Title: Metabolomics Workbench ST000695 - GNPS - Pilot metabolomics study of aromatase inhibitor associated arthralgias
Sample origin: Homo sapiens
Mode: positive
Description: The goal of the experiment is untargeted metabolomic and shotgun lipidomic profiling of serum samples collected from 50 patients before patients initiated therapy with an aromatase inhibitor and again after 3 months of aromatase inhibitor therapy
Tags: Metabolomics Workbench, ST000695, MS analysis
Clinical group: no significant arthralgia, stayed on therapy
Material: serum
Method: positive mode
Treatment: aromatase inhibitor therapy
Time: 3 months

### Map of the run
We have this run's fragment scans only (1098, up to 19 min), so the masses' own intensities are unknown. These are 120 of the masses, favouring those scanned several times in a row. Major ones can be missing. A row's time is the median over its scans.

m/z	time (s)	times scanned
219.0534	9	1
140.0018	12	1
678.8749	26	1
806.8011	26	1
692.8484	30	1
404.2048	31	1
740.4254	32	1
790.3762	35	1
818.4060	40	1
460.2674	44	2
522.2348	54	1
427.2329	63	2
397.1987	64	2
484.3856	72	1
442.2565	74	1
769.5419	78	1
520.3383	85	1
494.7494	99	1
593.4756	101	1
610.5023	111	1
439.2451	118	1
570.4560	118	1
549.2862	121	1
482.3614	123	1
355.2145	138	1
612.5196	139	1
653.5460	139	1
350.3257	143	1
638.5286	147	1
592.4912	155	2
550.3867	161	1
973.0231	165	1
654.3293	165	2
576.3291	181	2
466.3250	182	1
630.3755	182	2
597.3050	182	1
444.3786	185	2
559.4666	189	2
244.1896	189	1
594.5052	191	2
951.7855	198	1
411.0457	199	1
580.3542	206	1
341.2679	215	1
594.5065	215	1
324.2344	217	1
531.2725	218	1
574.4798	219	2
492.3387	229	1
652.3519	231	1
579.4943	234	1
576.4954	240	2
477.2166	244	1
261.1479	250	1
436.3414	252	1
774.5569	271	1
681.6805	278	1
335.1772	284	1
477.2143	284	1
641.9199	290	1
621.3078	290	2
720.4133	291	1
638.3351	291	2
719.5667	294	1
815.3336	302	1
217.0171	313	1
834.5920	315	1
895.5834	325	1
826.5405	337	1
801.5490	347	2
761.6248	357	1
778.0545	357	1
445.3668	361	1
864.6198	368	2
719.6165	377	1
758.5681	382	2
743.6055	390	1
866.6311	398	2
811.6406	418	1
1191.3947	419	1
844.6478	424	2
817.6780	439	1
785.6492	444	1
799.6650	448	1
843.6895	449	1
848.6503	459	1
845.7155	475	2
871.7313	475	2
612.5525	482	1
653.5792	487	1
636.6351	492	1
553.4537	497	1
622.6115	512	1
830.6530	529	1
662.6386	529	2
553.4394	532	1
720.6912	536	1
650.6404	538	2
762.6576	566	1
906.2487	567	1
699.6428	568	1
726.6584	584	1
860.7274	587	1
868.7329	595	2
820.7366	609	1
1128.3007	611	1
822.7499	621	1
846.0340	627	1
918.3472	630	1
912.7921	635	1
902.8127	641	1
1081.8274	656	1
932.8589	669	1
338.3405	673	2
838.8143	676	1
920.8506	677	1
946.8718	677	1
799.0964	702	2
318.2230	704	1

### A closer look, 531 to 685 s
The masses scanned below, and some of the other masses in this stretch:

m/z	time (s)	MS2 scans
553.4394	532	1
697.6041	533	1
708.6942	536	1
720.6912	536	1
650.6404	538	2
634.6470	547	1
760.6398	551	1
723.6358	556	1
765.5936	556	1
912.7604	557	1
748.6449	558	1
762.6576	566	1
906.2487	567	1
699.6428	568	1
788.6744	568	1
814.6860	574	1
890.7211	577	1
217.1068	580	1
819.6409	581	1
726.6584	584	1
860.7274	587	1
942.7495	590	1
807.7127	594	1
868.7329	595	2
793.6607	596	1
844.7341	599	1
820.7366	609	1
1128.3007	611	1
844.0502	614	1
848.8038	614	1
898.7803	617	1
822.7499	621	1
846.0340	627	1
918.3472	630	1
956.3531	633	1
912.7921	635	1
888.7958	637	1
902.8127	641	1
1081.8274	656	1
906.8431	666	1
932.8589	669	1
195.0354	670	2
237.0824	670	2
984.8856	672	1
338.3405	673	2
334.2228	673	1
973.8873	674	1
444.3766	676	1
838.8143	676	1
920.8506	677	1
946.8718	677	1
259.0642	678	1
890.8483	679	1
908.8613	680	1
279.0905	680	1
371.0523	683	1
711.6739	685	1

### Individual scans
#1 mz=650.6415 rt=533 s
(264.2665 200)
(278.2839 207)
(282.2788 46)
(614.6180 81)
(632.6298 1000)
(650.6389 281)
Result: Tentative composition C42H84NO3+. Another ion of the same compound would help confirm this.

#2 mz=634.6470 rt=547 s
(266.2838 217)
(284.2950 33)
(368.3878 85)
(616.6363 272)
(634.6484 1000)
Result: The ion is C42H84NO2+. (p = 1.00).
Peaks: m/z 266.2838 C18H36N+; m/z 284.2950 C18H38NO+; m/z 368.3878 C24H50NO+; m/z 616.6363 C42H82NO+ (H2O lost); m/z 634.6484 C42H84NO2+ (precursor)

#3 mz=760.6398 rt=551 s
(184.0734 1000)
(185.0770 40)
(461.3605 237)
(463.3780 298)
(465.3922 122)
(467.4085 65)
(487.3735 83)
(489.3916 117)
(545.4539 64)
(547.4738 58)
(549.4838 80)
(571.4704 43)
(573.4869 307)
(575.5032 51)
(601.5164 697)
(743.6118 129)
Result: [M+NH4]+ of TG 44:4, C47H82O6 (rule-based lipid annotation).
Peaks: m/z 461.3605 C29H49O4+; m/z 463.3780 C29H51O4+; m/z 465.3922 C29H53O4+; m/z 467.4085 C29H55O4+; m/z 489.3916 C31H53O4+; m/z 545.4539 C35H61O4+; m/z 547.4738 C35H63O4+; m/z 571.4704 C37H63O4+; m/z 573.4869 C37H65O4+; m/z 575.5032 C37H67O4+; m/z 601.5164 C39H69O4+

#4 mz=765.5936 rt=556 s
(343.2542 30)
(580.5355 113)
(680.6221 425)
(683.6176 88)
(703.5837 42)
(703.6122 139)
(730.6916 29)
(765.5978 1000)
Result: Appears at about the same time as scan 3, and together they fit one molecule, C47H82O6, as [M+NH4]+ there and [M+Na]+ here. The ion is then C47H82NaO6+.

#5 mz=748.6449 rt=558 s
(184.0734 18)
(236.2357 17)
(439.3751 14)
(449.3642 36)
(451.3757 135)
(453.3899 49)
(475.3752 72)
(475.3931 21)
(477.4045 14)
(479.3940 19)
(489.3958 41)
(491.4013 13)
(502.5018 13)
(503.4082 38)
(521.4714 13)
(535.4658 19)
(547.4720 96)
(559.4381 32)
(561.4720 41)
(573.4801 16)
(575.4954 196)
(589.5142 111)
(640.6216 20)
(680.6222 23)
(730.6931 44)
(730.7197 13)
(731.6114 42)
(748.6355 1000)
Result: The ion is best explained as C46H86NO6+.
Peaks: m/z 449.3642 C28H49O4+; m/z 489.3958 C31H53O4+; m/z 502.5018 C34H64NO+; m/z 503.4082 C32H55O4+; m/z 547.4720 C35H63O4+; m/z 575.4954 C36H65NO4+•; m/z 640.6216 C40H82NO4+; m/z 680.6222 C42H82NO5+ (C4H4O lost)

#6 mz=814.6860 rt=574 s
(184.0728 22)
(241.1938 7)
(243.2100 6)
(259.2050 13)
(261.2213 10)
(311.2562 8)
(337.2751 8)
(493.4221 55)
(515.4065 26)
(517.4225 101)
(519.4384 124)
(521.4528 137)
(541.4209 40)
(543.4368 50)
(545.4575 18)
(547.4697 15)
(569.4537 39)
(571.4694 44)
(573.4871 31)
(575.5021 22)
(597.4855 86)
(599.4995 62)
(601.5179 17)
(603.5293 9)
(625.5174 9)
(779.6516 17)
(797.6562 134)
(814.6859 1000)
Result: Level 4: C51H92NO6+.
Peaks: m/z 243.2100 C18H27+; m/z 259.2050 C18H27O+; m/z 261.2213 C18H29O+; m/z 337.2751 C21H37O3+; m/z 519.4384 C33H59O4+; m/z 545.4575 C35H61O4+; m/z 547.4697 C35H63O4+; m/z 571.4694 C37H63O4+; m/z 573.4871 C37H65O4+; m/z 575.5021 C37H67O4+; m/z 597.4855 C39H65O4+; m/z 601.5179 C39H69O4+; m/z 625.5174 C41H69O4+; m/z 779.6516 C51H87O5+ (H2O + NH3 lost); m/z 814.6859 C51H92NO6+ (precursor)

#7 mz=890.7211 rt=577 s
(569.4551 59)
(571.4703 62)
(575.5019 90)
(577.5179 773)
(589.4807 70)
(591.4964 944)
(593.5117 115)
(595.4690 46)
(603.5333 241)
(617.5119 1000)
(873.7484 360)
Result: Tentative composition C57H96NO6+.
Peaks: m/z 569.4551 C37H61O4+; m/z 571.4703 C37H63O4+; m/z 575.5019 C37H67O4+; m/z 577.5179 C37H69O4+; m/z 589.4807 C37H65O5+; m/z 591.4964 C37H67O5+; m/z 593.5117 C37H69O5+; m/z 603.5333 C39H71O4+; m/z 617.5119 C39H69O5+

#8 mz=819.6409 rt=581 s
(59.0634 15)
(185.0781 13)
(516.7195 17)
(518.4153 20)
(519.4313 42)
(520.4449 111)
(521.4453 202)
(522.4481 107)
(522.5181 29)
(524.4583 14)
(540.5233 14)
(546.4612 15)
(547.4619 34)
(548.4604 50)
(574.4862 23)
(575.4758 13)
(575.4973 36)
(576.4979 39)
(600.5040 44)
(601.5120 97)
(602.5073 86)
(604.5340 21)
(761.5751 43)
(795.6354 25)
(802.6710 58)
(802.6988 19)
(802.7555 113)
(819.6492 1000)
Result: Tentative composition C51H88NaO6+. Another ion of the same compound would help confirm this.

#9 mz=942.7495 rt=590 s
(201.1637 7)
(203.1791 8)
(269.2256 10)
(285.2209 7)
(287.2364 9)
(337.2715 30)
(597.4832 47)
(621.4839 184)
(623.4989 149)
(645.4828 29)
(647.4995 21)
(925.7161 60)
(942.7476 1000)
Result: Precursor ion composition C61H100NO6+; no structure assigned.
Peaks: m/z 201.1637 C15H21+; m/z 203.1791 C15H23+; m/z 269.2256 C20H29+; m/z 285.2209 C20H29O+; m/z 287.2364 C20H31O+; m/z 942.7476 C61H100NO6+ (precursor)

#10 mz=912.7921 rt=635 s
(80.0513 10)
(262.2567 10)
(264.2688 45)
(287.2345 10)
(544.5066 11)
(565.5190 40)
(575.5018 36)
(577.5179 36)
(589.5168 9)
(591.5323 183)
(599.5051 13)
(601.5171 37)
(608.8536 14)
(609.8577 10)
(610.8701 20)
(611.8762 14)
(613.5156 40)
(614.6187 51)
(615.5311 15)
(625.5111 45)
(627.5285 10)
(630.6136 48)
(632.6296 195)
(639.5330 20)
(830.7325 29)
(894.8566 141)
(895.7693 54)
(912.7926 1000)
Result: Formula only (level 4): ion C58H106NO6+; adduct uncertain.
Peaks: m/z 264.2688 C18H34N+; m/z 565.5190 C36H69O4+; m/z 575.5018 C37H67O4+; m/z 577.5179 C37H69O4+; m/z 589.5168 C38H69O4+; m/z 591.5323 C38H71O4+; m/z 599.5051 C39H67O4+; m/z 601.5171 C39H69O4+; m/z 625.5111 C40H67NO4+•; m/z 630.6136 C46H78+•; m/z 632.6296 C46H80+•; m/z 639.5330 C42H71O4+; m/z 830.7325 C53H98O6+•; m/z 912.7926 C58H106NO6+ (precursor)

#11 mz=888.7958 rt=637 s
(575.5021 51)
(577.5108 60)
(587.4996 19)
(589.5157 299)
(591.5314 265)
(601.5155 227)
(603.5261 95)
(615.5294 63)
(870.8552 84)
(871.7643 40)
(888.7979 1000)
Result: Precursor ion composition C56H106NO6+; no structure assigned.
Peaks: m/z 575.5021 C37H67O4+; m/z 577.5108 C36H67NO4+•; m/z 603.5261 C38H69NO4+•; m/z 888.7979 C56H106NO6+ (precursor)

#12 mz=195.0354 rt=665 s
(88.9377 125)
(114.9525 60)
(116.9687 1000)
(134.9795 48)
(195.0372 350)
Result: Reads as inorganic or metal-containing ion. (p = 0.80)

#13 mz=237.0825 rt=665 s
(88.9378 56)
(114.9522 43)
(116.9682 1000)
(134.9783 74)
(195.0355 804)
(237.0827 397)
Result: Reads as inorganic or metal-containing ion. (p = 0.93)

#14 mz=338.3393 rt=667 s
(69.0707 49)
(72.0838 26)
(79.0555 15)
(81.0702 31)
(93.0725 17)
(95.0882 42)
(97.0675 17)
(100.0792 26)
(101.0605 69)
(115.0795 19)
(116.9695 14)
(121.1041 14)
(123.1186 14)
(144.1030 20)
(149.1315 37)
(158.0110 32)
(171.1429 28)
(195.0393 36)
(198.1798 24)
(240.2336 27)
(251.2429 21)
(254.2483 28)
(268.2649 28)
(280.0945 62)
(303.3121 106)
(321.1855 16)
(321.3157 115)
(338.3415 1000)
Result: A weak lead: FA 22:1 amide, C22H43NO, [M+H]+.

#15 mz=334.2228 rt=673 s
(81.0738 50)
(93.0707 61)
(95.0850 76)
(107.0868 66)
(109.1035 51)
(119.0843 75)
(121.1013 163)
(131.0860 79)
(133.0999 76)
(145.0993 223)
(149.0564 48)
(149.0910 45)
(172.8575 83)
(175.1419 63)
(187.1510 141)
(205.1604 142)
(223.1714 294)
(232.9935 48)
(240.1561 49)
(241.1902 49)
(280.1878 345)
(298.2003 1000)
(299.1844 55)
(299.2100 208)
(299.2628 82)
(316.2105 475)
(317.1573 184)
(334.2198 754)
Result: Small ions: 131.0860 C10H11+, 121.1013 C9H13+, 95.0850 C7H11+, 93.0707 C7H9+.

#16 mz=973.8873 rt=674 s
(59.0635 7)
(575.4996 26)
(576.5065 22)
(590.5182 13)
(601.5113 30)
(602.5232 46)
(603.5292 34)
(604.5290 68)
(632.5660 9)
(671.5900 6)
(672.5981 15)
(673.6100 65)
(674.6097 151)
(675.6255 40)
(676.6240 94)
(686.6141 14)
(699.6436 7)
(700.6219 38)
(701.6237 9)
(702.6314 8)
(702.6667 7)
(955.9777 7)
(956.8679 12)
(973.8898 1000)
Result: Tentative composition C62H118NO6+. (p = 0.86) Class: Glycerolipids. What was isolated is the M+1 isotope of that ion.

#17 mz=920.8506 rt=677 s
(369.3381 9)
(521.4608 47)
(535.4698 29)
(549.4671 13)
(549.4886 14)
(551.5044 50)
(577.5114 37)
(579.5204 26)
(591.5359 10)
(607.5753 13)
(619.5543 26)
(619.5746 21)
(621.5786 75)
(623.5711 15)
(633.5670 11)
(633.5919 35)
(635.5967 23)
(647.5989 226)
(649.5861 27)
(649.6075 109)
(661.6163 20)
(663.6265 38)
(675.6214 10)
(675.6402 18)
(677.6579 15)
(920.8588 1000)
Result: Tentative composition C58H112NO6+.

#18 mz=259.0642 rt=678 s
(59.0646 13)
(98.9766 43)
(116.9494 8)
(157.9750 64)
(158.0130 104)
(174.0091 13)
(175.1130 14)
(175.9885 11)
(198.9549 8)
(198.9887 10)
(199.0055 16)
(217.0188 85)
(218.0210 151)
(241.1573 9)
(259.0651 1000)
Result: Likely iron adduct ion: FeC13H17NO+. (p = 0.67)

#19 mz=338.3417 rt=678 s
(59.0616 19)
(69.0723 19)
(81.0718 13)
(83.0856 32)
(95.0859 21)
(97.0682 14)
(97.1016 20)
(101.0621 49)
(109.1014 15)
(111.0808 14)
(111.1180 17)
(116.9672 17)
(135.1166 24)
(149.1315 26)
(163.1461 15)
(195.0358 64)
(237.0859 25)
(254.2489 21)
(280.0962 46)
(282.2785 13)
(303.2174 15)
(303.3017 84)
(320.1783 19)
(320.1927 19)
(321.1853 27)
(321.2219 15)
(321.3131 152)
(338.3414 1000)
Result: The ion is C22H44NO+. This scan alone may not settle the call.

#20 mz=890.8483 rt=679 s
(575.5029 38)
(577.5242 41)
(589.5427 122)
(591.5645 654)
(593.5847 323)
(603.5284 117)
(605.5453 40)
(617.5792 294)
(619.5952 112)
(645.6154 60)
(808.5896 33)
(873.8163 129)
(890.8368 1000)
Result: Tentative composition C57H112NO5+. Another ion of the same compound would help confirm this.

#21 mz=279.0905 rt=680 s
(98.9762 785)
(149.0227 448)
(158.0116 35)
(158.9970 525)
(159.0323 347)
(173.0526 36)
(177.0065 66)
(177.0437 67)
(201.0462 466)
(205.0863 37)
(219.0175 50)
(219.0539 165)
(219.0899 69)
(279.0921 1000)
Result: Reads as metal adduct ion. (p = 0.56)

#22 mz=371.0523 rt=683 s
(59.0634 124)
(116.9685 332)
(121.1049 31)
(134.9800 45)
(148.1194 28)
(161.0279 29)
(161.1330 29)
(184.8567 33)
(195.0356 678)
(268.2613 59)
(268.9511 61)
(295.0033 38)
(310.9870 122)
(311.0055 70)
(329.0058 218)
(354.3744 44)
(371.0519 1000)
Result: Reads as metal adduct ion. This scan alone may not settle the call. (p = 0.76)

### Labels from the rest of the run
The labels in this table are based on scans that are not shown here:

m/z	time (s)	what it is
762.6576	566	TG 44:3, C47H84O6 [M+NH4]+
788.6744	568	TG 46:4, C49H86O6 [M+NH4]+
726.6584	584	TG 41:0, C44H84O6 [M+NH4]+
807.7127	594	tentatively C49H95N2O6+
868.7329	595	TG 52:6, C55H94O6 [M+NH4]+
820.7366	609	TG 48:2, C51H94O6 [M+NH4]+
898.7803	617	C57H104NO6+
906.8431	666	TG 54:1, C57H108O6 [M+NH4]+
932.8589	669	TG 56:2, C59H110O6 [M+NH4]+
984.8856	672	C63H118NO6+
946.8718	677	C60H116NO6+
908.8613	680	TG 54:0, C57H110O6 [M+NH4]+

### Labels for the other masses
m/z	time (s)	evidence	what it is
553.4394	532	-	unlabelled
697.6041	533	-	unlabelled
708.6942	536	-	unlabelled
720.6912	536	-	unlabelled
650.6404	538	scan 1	tentatively C42H84NO3+
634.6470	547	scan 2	C42H84NO2+
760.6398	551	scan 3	TG 44:4, C47H82O6 [M+NH4]+
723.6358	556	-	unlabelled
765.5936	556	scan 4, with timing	probably [M+Na]+ of the molecule that gives 760.6398 (TG 44:4)
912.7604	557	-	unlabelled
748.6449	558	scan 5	C46H86NO6+
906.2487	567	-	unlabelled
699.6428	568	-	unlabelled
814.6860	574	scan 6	C51H92NO6+
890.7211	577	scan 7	tentatively C57H96NO6+
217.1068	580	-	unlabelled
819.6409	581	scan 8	tentatively C51H88NaO6+
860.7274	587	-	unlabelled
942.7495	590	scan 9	C61H100NO6+
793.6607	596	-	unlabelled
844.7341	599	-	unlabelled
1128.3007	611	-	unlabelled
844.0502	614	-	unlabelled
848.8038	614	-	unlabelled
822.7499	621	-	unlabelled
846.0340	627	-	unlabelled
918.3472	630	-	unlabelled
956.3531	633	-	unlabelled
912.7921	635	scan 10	C58H106NO6+
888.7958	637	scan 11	C56H106NO6+
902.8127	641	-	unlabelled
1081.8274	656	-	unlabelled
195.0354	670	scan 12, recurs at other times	probably an inorganic or metal-containing ion (perhaps background, or a peak's tail)
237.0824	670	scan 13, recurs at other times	probably an inorganic or metal-containing ion (perhaps background, or a peak's tail)
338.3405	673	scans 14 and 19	tentatively FA 22:1 amide, C22H43NO [M+H]+, usually a lab contaminant
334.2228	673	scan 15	unlabelled
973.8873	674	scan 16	perhaps an isotope peak of C62H118NO6+
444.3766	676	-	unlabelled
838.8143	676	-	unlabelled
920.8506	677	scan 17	perhaps an isotope peak of C58H112NO6+
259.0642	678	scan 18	probably an iron adduct ion
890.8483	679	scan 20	tentatively C57H112NO5+
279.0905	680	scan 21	probably a metal adduct ion
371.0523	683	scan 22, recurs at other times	probably a metal adduct ion (perhaps background, or a peak's tail)
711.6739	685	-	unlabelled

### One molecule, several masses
- At 551 s, 2 masses probably come from one molecule, TG 44:4 (C47H82O6): 760.6398 [M+NH4]+ and 765.5936 [M+Na]+.